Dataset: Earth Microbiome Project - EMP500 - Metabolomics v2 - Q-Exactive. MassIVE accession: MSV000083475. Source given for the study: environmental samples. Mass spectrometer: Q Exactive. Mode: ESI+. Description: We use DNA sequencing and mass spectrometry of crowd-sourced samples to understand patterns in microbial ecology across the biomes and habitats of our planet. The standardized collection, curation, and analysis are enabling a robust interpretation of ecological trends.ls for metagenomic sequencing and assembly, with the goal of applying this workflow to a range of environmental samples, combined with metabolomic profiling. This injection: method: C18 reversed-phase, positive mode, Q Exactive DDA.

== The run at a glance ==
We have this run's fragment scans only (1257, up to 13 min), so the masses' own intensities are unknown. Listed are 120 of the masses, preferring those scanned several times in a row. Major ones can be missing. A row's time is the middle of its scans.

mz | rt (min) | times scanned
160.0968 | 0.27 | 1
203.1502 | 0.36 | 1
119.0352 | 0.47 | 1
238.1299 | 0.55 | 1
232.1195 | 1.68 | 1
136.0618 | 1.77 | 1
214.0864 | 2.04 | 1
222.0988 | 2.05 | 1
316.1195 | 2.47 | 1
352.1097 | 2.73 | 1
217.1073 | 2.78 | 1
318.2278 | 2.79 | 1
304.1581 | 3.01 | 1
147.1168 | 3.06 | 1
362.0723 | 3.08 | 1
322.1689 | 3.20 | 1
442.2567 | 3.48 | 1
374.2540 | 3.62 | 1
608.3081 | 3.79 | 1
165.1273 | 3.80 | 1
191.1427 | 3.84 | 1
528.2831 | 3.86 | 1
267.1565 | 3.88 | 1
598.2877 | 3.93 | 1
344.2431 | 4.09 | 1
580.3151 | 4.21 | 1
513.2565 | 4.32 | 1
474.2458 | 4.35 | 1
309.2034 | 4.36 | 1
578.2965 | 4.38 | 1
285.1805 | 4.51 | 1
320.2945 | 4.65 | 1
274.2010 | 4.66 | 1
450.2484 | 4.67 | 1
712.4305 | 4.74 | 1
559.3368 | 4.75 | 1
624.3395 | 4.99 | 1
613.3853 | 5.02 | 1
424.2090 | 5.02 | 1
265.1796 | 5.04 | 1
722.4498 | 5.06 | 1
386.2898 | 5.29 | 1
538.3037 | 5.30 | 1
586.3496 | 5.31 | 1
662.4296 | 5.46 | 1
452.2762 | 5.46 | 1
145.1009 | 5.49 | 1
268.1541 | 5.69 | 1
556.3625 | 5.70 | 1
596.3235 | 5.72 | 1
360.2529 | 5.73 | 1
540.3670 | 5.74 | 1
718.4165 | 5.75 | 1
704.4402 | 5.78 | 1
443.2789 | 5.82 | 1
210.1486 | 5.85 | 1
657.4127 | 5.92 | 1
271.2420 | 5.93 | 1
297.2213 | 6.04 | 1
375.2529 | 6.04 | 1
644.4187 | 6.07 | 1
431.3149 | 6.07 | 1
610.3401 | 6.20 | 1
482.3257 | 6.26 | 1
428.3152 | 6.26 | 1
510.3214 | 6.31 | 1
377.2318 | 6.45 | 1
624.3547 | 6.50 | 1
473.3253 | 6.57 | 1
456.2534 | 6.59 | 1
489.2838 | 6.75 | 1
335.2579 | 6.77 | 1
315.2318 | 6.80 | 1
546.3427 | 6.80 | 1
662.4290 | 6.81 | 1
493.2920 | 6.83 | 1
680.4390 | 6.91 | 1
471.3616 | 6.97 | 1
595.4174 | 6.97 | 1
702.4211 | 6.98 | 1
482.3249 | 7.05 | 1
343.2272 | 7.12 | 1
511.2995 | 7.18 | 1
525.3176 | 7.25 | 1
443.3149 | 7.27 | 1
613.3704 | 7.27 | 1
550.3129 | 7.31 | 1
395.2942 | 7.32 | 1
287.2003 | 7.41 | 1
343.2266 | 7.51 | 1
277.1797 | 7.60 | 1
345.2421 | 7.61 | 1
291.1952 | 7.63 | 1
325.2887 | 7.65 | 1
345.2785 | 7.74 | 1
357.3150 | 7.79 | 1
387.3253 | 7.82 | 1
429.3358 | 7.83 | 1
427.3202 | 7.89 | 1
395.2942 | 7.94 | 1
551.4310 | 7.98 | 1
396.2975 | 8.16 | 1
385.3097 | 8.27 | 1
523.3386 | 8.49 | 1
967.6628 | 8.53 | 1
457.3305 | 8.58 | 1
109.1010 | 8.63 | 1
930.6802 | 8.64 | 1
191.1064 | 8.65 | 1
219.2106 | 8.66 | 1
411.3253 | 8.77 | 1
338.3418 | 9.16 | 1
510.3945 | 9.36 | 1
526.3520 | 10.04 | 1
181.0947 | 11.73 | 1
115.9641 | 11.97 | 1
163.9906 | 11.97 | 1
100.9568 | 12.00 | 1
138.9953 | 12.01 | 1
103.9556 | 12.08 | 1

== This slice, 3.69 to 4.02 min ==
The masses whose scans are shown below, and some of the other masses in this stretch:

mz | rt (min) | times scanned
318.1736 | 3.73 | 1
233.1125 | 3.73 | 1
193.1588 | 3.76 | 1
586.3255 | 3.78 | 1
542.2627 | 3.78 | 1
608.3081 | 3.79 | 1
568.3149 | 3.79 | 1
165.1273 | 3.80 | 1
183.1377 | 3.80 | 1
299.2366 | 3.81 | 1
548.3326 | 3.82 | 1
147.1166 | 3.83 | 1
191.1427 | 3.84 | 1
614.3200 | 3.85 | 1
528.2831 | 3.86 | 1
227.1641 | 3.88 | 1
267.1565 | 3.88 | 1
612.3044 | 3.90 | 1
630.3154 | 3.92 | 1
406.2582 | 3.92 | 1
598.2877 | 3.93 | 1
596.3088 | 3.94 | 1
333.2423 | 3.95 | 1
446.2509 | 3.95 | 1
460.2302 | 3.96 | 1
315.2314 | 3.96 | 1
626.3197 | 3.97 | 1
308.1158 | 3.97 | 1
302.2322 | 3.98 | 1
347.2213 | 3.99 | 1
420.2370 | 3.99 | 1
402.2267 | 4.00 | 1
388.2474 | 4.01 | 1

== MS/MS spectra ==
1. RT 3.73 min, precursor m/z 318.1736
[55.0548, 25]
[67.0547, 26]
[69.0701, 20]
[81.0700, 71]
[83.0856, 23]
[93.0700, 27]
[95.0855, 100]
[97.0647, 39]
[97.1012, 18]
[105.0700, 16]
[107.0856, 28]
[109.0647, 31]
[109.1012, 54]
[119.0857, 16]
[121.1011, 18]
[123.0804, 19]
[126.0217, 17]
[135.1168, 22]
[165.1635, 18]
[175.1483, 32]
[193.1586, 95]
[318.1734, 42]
Likely formula C15H27NO4S ([M+H]+, ion C15H28NO4S+).
Fragment ions:
  m/z 55.0548 C4H7+
  m/z 67.0547 C5H7+
  m/z 69.0701 C5H9+
  m/z 81.0700 C6H9+
  m/z 83.0856 C6H11+
  m/z 93.0700 C7H9+
  m/z 95.0855 C7H11+
  m/z 97.0647 C6H9O+
  m/z 97.1012 C7H13+
  m/z 105.0700 C8H9+
  m/z 107.0856 C8H11+
  m/z 109.0647 C7H9O+
  m/z 109.1012 C8H13+
  m/z 119.0857 C9H11+
  m/z 123.0804 C8H11O+
  m/z 126.0217 C2H8NO3S+
  m/z 165.1635 C12H21+
  m/z 175.1483 C13H19+
  m/z 193.1586 C13H21O+
  m/z 318.1734 C15H28NO4S+ precursor

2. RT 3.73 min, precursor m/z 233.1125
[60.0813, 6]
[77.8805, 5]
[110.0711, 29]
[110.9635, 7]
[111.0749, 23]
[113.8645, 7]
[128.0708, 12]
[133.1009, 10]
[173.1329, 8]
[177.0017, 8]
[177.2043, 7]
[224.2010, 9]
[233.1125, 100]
Tentative composition C12H14N3O2+. What was isolated is the M+1 isotope of that ion.

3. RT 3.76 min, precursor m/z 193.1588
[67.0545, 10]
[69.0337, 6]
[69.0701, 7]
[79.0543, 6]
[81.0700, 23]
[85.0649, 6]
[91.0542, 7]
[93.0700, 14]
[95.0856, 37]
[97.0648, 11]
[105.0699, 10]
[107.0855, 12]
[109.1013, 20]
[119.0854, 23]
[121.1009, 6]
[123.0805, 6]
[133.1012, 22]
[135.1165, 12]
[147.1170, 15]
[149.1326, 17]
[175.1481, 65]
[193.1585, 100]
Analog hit: 12-Hydroxy lauric acid | O=C(O)CCCCCCCCCCCO | [M+H-2H2O]+ | delta +12.0000 | +C. Ion formula C13H21O+.
Fragment ions:
  m/z 67.0545 C5H7+
  m/z 69.0337 C4H5O+
  m/z 69.0701 C5H9+
  m/z 79.0543 C6H7+
  m/z 81.0700 C6H9+
  m/z 85.0649 C5H9O+
  m/z 91.0542 C7H7+
  m/z 93.0700 C7H9+
  m/z 95.0856 C7H11+ (loss of C6H10O)
  m/z 97.0648 C6H9O+ (loss of C7H12)
  m/z 105.0699 C8H9+ (loss of C5H12O)
  m/z 107.0855 C8H11+ (loss of C5H10O)
  m/z 109.1013 C8H13+ (loss of C5H8O)
  m/z 119.0854 C9H11+ (loss of C4H10O)
  m/z 123.0805 C8H11O+ (loss of C5H10)
  m/z 147.1170 C11H15+ (loss of C2H6O)
  m/z 149.1326 C11H17+ (loss of C2H4O)
  m/z 175.1481 C13H19+ (loss of H2O)
  m/z 193.1585 C13H21O+ precursor

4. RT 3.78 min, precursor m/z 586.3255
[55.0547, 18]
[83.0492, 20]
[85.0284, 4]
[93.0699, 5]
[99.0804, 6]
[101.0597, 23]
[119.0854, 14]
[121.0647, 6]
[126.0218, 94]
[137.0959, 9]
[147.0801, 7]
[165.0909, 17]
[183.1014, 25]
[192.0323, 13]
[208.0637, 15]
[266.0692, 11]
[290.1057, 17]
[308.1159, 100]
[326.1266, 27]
Low-mass fragments fit 137.0959 C9H13O+, 121.0647 C8H9O+, 119.0854 C9H11+, 101.0597 C5H9O2+, 99.0804 C6H11O+, 93.0699 C7H9+, 83.0492 C5H7O+, 55.0547 C4H7+. Tentative formulas, best first: C26H52NO11S+, score 0.09.

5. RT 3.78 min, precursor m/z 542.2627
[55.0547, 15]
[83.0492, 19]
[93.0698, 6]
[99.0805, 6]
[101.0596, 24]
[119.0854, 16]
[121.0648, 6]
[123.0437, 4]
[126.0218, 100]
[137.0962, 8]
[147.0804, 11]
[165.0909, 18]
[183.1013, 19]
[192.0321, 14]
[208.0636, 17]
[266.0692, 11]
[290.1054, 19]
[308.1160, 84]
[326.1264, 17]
Low-mass fragments fit 137.0962 C9H13O+, 121.0648 C8H9O+, 119.0854 C9H11+, 101.0596 C5H9O2+, 99.0805 C6H11O+, 93.0698 C7H9+, 83.0492 C5H7O+, 55.0547 C4H7+. Tentative formulas, best first: C23H44NO11S+, score 0.30.

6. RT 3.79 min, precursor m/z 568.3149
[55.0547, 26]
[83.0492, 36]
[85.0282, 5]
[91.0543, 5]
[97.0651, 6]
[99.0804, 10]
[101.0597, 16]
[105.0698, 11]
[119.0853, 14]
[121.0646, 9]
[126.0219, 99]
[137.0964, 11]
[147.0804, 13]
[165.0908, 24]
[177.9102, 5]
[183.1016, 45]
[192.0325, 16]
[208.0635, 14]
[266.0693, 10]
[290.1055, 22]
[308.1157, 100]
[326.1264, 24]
Tentative formulas, best first: C26H50NO10S+, score 0.75. Assuming C26H50NO10S+: fragments: 326.1264 C12H24NO7S+, 308.1157 C12H22NO6S+, 290.1055 C12H20NO5S+, 266.0693 C9H16NO6S+, 208.0635 C7H14NO4S+, 192.0325 C6H10NO4S+, 183.1016 C10H15O3+, 165.0908 C10H13O2+, 147.0804 C10H11O+, 137.0964 C9H13O+, 126.0219 C2H8NO3S+, 121.0646 C8H9O+, 119.0853 C9H11+, 105.0698 C8H9+, 101.0597 C5H9O2+, 99.0804 C6H11O+, 97.0651 C6H9O+, 91.0543 C7H7+, 85.0282 C4H5O2+, 83.0492 C5H7O+, 55.0547 C4H7+.

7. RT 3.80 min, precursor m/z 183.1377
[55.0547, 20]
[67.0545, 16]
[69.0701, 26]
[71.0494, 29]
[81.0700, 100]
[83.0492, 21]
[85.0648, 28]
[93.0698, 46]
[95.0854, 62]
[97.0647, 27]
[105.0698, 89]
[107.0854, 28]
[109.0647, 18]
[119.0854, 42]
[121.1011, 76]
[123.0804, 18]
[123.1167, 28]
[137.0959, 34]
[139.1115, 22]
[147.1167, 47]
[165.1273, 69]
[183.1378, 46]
The ion is C11H19O2+.
Fragment ions:
  m/z 55.0547 C4H7+
  m/z 67.0545 C5H7+
  m/z 69.0701 C5H9+
  m/z 71.0494 C4H7O+
  m/z 81.0700 C6H9+
  m/z 83.0492 C5H7O+
  m/z 85.0648 C5H9O+ (loss of C6H10O)
  m/z 93.0698 C7H9+ (loss of C4H10O2)
  m/z 95.0854 C7H11+ (loss of C4H8O2)
  m/z 97.0647 C6H9O+ (loss of C5H10O)
  m/z 105.0698 C8H9+
  m/z 107.0854 C8H11+ (loss of C3H8O2)
  m/z 109.0647 C7H9O+ (loss of C4H10O)
  m/z 119.0854 C9H11+
  m/z 123.0804 C8H11O+ (loss of C3H8O)
  m/z 137.0959 C9H13O+ (loss of C2H6O)
  m/z 139.1115 C9H15O+ (loss of C2H4O)
  m/z 147.1167 C11H15+ (loss of 2 H2O)
  m/z 165.1273 C11H17O+ (loss of H2O)
  m/z 183.1378 C11H19O2+ precursor

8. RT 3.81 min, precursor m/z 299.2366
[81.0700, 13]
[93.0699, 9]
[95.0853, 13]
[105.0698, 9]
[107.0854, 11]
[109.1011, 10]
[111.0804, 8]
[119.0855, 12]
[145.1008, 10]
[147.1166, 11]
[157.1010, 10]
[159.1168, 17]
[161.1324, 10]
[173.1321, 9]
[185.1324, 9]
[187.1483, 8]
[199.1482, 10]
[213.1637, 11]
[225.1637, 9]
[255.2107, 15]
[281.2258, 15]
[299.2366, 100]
The ion is C21H31O+. Likely class: Steroids and steroid derivatives.
Fragment ions:
  m/z 81.0700 C6H9+
  m/z 93.0699 C7H9+
  m/z 95.0853 C7H11+
  m/z 105.0698 C8H9+
  m/z 107.0854 C8H11+
  m/z 109.1011 C8H13+
  m/z 111.0804 C7H11O+
  m/z 119.0855 C9H11+
  m/z 145.1008 C11H13+
  m/z 147.1166 C11H15+
  m/z 157.1010 C12H13+
  m/z 159.1168 C12H15+
  m/z 161.1324 C12H17+
  m/z 173.1321 C13H17+
  m/z 185.1324 C14H17+
  m/z 187.1483 C14H19+
  m/z 199.1482 C15H19+
  m/z 213.1637 C16H21+ (loss of C5H10O)
  m/z 225.1637 C17H21+ (loss of C4H10O)
  m/z 255.2107 C19H27+ (loss of C2H4O)
  m/z 281.2258 C21H29+ (loss of H2O)
  m/z 299.2366 C21H31O+ precursor

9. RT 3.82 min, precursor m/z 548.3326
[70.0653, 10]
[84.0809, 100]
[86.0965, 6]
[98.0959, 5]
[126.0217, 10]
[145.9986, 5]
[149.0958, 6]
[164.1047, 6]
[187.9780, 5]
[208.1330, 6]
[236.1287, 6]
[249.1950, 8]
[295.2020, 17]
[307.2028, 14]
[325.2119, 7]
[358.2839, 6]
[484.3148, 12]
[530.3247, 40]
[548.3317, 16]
Low-mass fragments fit 149.0958 C10H13O+, 98.0959 C6H12N+, 86.0965 C5H12N+, 84.0809 C5H10N+, 70.0653 C4H8N+. Often a marker: 84.0809 (lysine or pipecolate immonium); isomers are possible.

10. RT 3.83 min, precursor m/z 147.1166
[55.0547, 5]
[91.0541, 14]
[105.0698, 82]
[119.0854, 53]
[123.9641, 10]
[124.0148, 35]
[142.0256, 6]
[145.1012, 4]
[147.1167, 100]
The ion is C11H15+.
Fragment ions:
  m/z 55.0547 C4H7+ (loss of C7H8)
  m/z 91.0541 C7H7+ (loss of C4H8)
  m/z 105.0698 C8H9+ (loss of C3H6)
  m/z 119.0854 C9H11+ (loss of C2H4)
  m/z 147.1167 C11H15+ precursor

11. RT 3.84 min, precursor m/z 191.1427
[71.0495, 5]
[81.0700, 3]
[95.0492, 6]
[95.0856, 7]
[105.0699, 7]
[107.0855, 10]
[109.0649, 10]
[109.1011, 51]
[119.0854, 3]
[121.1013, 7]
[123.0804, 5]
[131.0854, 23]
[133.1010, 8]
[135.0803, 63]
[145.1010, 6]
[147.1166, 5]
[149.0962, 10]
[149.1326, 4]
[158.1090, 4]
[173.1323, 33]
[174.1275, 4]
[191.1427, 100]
The ion is C13H19O+.
Chance of each structure for C13H18O [M+H]+:
  4-(2,6,6-trimethylcyclohex-2-en-1-ylidene)but-3-en-2-one, CC(=O)C=C=C1C(C)=CCCC1(C)C 0.23
  4-(6,6-dimethyl-2-bicyclo[3.1.1]hept-2-enyl)but-3-en-2-one, CC(=O)C=CC1=CCC2CC1C2(C)C 0.08
  not listed 0.69
Fragment ions:
  m/z 71.0495 C4H7O+
  m/z 81.0700 C6H9+
  m/z 95.0492 C6H7O+ (loss of C7H12)
  m/z 95.0856 C7H11+ (loss of C6H8O)
  m/z 105.0699 C8H9+ (loss of C5H10O)
  m/z 107.0855 C8H11+ (loss of C5H8O)
  m/z 109.0649 C7H9O+ (loss of C6H10)
  m/z 109.1011 C8H13+ (loss of C5H6O)
  m/z 119.0854 C9H11+ (loss of C4H8O)
  m/z 123.0804 C8H11O+ (loss of C5H8)
  m/z 131.0854 C10H11+ (loss of C3H8O)
  m/z 135.0803 C9H11O+ (loss of C4H8)
  m/z 145.1010 C11H13+ (loss of C2H6O)
  m/z 147.1166 C11H15+ (loss of C2H4O)
  m/z 149.0962 C10H13O+ (loss of C3H6)
  m/z 149.1326 C11H17+ (loss of C2H2O)
  m/z 173.1323 C13H17+ (loss of H2O)
  m/z 191.1427 C13H19O+ precursor

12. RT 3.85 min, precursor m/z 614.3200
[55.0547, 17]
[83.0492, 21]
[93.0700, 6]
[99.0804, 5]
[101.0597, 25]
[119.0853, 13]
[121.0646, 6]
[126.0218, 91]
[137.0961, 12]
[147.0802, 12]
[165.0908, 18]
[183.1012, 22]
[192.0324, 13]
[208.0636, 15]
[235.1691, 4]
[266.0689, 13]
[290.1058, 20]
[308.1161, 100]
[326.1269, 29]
Low-mass fragments fit 137.0961 C9H13O+, 121.0646 C8H9O+, 119.0853 C9H11+, 101.0597 C5H9O2+, 93.0700 C7H9+, 83.0492 C5H7O+, 55.0547 C4H7+.

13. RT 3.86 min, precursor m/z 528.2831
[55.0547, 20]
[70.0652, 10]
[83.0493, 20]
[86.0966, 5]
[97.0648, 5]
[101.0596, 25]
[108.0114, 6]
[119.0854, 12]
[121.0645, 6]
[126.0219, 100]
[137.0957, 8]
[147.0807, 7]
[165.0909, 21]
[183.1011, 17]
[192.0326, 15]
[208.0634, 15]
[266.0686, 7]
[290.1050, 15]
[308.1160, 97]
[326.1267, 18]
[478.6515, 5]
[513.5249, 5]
Low-mass fragments fit 121.0645 C8H9O+, 119.0854 C9H11+, 101.0596 C5H9O2+, 97.0648 C6H9O+, 86.0966 C5H12N+, 83.0493 C5H7O+, 70.0652 C4H8N+, 55.0547 C4H7+. Tentative formulas, best first: C23H46NO10S+, score 0.23.

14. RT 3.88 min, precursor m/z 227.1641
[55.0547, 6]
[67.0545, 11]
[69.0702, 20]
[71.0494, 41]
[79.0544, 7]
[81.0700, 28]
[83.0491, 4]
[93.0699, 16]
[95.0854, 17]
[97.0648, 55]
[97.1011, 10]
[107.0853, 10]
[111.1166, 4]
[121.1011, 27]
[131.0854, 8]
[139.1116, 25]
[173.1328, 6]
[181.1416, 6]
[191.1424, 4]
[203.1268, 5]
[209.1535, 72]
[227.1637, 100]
The ion is C13H23O3+.
Fragment ions:
  m/z 55.0547 C4H7+
  m/z 67.0545 C5H7+
  m/z 69.0702 C5H9+
  m/z 71.0494 C4H7O+
  m/z 79.0544 C6H7+
  m/z 81.0700 C6H9+
  m/z 83.0491 C5H7O+
  m/z 93.0699 C7H9+
  m/z 95.0854 C7H11+
  m/z 97.0648 C6H9O+
  m/z 97.1011 C7H13+
  m/z 107.0853 C8H11+
  m/z 111.1166 C8H15+
  m/z 131.0854 C10H11+
  m/z 139.1116 C9H15O+ (loss of C4H8O2)
  m/z 173.1328 C13H17+ (loss of 3 H2O)
  m/z 191.1424 C13H19O+ (loss of 2 H2O)
  m/z 209.1535 C13H21O2+ (loss of H2O)
  m/z 227.1637 C13H23O3+ precursor

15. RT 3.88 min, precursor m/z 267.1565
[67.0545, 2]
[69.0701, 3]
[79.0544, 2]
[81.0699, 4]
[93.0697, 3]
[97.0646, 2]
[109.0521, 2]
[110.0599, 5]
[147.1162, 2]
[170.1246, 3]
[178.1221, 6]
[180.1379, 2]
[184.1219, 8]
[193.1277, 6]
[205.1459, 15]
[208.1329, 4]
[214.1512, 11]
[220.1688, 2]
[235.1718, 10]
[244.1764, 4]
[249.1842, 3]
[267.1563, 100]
Low-mass fragments fit 147.1162 C11H15+, 97.0646 C6H9O+, 81.0699 C6H9+, 69.0701 C5H9+, 67.0545 C5H7+.

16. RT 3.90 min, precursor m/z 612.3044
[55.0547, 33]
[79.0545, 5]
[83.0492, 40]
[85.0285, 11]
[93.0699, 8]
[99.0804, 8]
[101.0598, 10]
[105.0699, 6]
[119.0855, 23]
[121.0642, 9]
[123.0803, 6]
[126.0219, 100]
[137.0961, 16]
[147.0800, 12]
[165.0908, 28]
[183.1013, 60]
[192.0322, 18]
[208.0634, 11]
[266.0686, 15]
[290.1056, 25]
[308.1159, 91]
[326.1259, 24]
Tentative formulas, best first: C27H50NO12S+, score 0.73. Assuming C27H50NO12S+: fragments: 326.1259 C12H24NO7S+, 308.1159 C12H22NO6S+, 290.1056 C12H20NO5S+, 266.0686 C9H16NO6S+, 208.0634 C7H14NO4S+, 192.0322 C6H10NO4S+, 183.1013 C10H15O3+, 165.0908 C10H13O2+, 147.0800 C10H11O+, 137.0961 C9H13O+, 123.0803 C8H11O+, 121.0642 C8H9O+, 119.0855 C9H11+, 105.0699 C8H9+, 101.0598 C5H9O2+, 99.0804 C6H11O+, 93.0699 C7H9+, 85.0285 C4H5O2+, 83.0492 C5H7O+, 79.0545 C6H7+, 55.0547 C4H7+.

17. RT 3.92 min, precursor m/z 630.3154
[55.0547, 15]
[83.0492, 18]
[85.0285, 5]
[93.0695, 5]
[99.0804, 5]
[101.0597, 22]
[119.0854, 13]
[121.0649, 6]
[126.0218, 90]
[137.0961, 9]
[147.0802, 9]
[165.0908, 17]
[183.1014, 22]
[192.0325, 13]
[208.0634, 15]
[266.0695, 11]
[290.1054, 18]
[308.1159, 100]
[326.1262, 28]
Low-mass fragments fit 137.0961 C9H13O+, 121.0649 C8H9O+, 119.0854 C9H11+, 101.0597 C5H9O2+, 99.0804 C6H11O+, 83.0492 C5H7O+, 55.0547 C4H7+.

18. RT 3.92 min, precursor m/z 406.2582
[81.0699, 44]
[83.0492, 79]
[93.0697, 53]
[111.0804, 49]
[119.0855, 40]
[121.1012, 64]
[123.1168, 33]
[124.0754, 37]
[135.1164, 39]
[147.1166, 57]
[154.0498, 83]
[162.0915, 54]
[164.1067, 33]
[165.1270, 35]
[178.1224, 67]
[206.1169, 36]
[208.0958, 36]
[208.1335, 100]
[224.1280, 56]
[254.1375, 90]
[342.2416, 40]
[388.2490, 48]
Likely formula C23H35NO5 ([M+H]+, ion C23H36NO5+).
Chance of each structure for C23H35NO5 [M+H]+:
  CC(=CCCC1=CC(=O)N(CC(=O)O)C1)CCC=C(C)CCCC(C)CC(=O)O 0.21
  ircinialactam C, CC(=CCCC1=CCN(CC(=O)O)C1=O)CCC=C(C)CCCC(C)CC(=O)O 0.11
  not listed 0.68
Fragment ions:
  m/z 81.0699 C6H9+
  m/z 83.0492 C5H7O+
  m/z 93.0697 C7H9+
  m/z 111.0804 C7H11O+
  m/z 119.0855 C9H11+
  m/z 124.0754 C7H10NO+
  m/z 147.1166 C11H15+
  m/z 154.0498 C7H8NO3+
  m/z 162.0915 C10H12NO+
  m/z 164.1067 C10H14NO+
  m/z 165.1270 C11H17O+
  m/z 178.1224 C11H16NO+
  m/z 206.1169 C12H16NO2+
  m/z 208.0958 C11H14NO3+
  m/z 208.1335 C12H18NO2+
  m/z 224.1280 C12H18NO3+
  m/z 254.1375 C13H20NO4+
  m/z 342.2416 C22H32NO2+ (loss of CH2O2 + H2O)
  m/z 388.2490 C23H34NO4+ (loss of H2O)

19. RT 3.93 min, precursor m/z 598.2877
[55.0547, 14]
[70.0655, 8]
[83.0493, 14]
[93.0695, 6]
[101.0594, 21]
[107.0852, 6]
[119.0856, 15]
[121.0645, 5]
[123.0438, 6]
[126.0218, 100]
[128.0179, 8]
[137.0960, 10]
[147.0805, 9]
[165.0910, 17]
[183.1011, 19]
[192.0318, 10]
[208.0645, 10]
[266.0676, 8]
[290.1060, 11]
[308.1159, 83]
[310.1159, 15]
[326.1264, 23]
Tentative composition C33H41N3NaO6+. This ion alone may not settle the call.
Fragment ions:
  m/z 55.0547 C4H7+
  m/z 70.0655 C4H8N+
  m/z 83.0493 C5H7O+
  m/z 93.0695 C7H9+
  m/z 101.0594 C5H9O2+
  m/z 107.0852 C8H11+
  m/z 119.0856 C9H11+
  m/z 121.0645 C8H9O+
  m/z 123.0438 C7H7O2+
  m/z 137.0960 C9H13O+
  m/z 147.0805 C10H11O+
  m/z 165.0910 C10H13O2+
  m/z 183.1011 C10H15O3+
  m/z 266.0676 C16H9N3Na+
  m/z 308.1159 C19H15N3Na+
  m/z 310.1159 C15H17N3NaO3+
  m/z 326.1264 C19H17N3NaO+

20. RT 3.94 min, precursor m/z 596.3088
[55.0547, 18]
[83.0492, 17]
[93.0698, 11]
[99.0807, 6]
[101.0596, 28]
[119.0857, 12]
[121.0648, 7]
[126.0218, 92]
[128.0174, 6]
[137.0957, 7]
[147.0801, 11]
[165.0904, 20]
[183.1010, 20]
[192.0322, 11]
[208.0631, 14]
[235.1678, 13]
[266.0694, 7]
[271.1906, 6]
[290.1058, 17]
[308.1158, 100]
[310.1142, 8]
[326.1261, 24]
Low-mass fragments fit 121.0648 C8H9O+, 119.0857 C9H11+, 101.0596 C5H9O2+, 99.0807 C6H11O+, 93.0698 C7H9+, 83.0492 C5H7O+, 55.0547 C4H7+. Tentative formulas, best first: C27H50NO11S+, score 0.32.

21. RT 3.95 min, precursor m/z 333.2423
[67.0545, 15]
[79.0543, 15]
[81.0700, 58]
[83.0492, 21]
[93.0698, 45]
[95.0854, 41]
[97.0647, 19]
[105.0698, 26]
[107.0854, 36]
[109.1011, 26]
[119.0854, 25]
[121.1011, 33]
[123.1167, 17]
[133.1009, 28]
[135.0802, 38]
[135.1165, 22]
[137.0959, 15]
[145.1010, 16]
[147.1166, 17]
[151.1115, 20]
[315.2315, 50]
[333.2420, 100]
The ion is C21H33O3+.
Fragment ions:
  m/z 67.0545 C5H7+
  m/z 79.0543 C6H7+
  m/z 81.0700 C6H9+
  m/z 83.0492 C5H7O+
  m/z 93.0698 C7H9+
  m/z 95.0854 C7H11+
  m/z 97.0647 C6H9O+
  m/z 105.0698 C8H9+
  m/z 107.0854 C8H11+
  m/z 109.1011 C8H13+
  m/z 119.0854 C9H11+
  m/z 135.0802 C9H11O+
  m/z 137.0959 C9H13O+
  m/z 145.1010 C11H13+
  m/z 147.1166 C11H15+
  m/z 151.1115 C10H15O+
  m/z 315.2315 C21H31O2+ (loss of H2O)
  m/z 333.2420 C21H33O3+ precursor

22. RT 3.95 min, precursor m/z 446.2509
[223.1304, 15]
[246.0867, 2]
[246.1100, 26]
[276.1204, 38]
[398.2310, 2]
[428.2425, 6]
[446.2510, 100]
Likely formula C23H37NO6 ([M+Na]+, ion C23H37NNaO6+).
Fragment ions:
  m/z 223.1304 C11H20NaO3+
  m/z 246.1100 C12H17NNaO3+
  m/z 276.1204 C13H19NNaO4+
  m/z 398.2310 C22H33NNaO4+ (loss of CH4O2)
  m/z 446.2510 C23H37NNaO6+ precursor

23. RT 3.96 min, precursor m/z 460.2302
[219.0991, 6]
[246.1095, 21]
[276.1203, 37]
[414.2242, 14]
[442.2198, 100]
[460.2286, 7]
Likely formula C23H35NO7 ([M+Na]+, ion C23H35NNaO7+).
Fragment ions:
  m/z 219.0991 C11H16NaO3+
  m/z 246.1095 C12H17NNaO3+
  m/z 276.1203 C13H19NNaO4+
  m/z 414.2242 C22H33NNaO5+ (loss of CH2O2)
  m/z 442.2198 C23H33NNaO6+ (loss of H2O)
  m/z 460.2286 C23H35NNaO7+ precursor

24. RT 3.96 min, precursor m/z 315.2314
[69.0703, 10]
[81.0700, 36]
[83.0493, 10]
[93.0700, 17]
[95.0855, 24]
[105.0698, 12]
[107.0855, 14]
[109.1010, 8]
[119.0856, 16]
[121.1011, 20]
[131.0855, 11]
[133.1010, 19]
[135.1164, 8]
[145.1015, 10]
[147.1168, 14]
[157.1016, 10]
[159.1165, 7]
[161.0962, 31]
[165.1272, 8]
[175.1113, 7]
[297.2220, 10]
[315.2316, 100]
The ion is C21H31O2+.
Fragment ions:
  m/z 69.0703 C5H9+
  m/z 81.0700 C6H9+
  m/z 83.0493 C5H7O+
  m/z 93.0700 C7H9+
  m/z 95.0855 C7H11+
  m/z 105.0698 C8H9+
  m/z 107.0855 C8H11+
  m/z 109.1010 C8H13+
  m/z 119.0856 C9H11+
  m/z 131.0855 C10H11+
  m/z 145.1015 C11H13+
  m/z 147.1168 C11H15+
  m/z 157.1016 C12H13+
  m/z 159.1165 C12H15+
  m/z 161.0962 C11H13O+
  m/z 165.1272 C11H17O+
  m/z 175.1113 C12H15O+
  m/z 297.2220 C21H29O+ (loss of H2O)
  m/z 315.2316 C21H31O2+ precursor

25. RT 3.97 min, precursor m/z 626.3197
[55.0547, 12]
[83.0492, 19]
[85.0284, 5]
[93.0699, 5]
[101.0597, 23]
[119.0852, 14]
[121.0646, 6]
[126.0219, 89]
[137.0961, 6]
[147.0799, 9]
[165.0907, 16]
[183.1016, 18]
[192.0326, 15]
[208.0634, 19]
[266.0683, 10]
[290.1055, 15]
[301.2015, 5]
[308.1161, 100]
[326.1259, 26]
Low-mass fragments fit 137.0961 C9H13O+, 121.0646 C8H9O+, 119.0852 C9H11+, 101.0597 C5H9O2+, 83.0492 C5H7O+, 55.0547 C4H7+.

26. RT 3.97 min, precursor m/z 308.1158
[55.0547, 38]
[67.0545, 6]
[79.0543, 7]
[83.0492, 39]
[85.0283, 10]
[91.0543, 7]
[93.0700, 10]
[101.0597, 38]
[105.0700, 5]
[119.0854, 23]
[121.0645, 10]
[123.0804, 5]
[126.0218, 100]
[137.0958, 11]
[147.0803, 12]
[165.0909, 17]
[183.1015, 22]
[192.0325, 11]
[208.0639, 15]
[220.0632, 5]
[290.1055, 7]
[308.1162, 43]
Tentative composition C12H22NO6S+.
Fragment ions:
  m/z 55.0547 C4H7+
  m/z 67.0545 C5H7+
  m/z 79.0543 C6H7+
  m/z 83.0492 C5H7O+
  m/z 85.0283 C4H5O2+
  m/z 91.0543 C7H7+
  m/z 93.0700 C7H9+
  m/z 101.0597 C5H9O2+
  m/z 105.0700 C8H9+
  m/z 119.0854 C9H11+
  m/z 121.0645 C8H9O+
  m/z 123.0804 C8H11O+
  m/z 126.0218 C2H8NO3S+
  m/z 137.0958 C9H13O+
  m/z 147.0803 C10H11O+
  m/z 165.0909 C10H13O2+
  m/z 183.1015 C10H15O3+
  m/z 192.0325 C6H10NO4S+
  m/z 208.0639 C7H14NO4S+
  m/z 220.0632 C8H14NO4S+ (loss of C4H8O2)
  m/z 290.1055 C12H20NO5S+ (loss of H2O)
  m/z 308.1162 C12H22NO6S+ precursor

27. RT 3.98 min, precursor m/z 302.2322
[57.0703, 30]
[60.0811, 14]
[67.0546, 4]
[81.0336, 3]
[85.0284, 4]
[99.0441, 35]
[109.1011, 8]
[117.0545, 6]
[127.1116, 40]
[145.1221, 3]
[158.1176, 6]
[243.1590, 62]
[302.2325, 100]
The ion is C16H32NO4+. Likely class: Fatty Acyls.
Fragment ions:
  m/z 57.0703 C4H9+
  m/z 60.0811 C3H10N+
  m/z 67.0546 C5H7+
  m/z 81.0336 C5H5O+
  m/z 85.0284 C4H5O2+
  m/z 99.0441 C5H7O2+
  m/z 109.1011 C8H13+
  m/z 117.0545 C5H9O3+
  m/z 127.1116 C8H15O+
  m/z 145.1221 C8H17O2+
  m/z 158.1176 C8H16NO2+
  m/z 243.1590 C13H23O4+ (loss of C3H9N)
  m/z 302.2325 C16H32NO4+ precursor

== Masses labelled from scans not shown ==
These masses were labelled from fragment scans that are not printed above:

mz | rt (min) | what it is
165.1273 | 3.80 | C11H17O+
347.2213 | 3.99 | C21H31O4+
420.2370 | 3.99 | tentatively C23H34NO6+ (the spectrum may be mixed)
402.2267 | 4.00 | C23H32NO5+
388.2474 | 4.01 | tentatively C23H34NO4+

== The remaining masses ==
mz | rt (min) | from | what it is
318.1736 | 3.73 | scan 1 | probably C15H27NO4S [M+H]+
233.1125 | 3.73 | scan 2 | perhaps an isotope peak of C12H14N3O2+
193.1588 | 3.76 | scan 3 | C13H21O+
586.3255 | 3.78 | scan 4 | unknown
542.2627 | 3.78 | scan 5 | unknown
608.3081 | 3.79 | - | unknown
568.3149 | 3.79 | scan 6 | unknown
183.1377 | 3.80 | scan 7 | C11H19O2+
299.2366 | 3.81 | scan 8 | C21H31O+
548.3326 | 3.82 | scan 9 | unknown
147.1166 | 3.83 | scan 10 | C11H15+
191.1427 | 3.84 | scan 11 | C13H19O+
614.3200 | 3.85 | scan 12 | unknown
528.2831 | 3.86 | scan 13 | unknown
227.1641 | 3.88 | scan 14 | C13H23O3+
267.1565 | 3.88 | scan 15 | unknown
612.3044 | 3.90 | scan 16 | unknown
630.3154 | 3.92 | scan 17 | unknown
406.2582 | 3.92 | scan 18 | probably C23H35NO5 [M+H]+
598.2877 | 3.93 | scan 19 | tentatively C33H41N3NaO6+
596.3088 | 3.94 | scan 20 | unknown
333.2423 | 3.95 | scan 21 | C21H33O3+
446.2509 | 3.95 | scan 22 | probably C23H37NO6 [M+Na]+
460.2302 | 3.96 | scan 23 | probably C23H35NO7 [M+Na]+
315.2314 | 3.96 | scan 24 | C21H31O2+
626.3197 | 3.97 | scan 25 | unknown
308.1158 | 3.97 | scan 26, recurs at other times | tentatively C12H22NO6S+ (perhaps background, or a peak's tail)
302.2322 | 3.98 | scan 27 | C16H32NO4+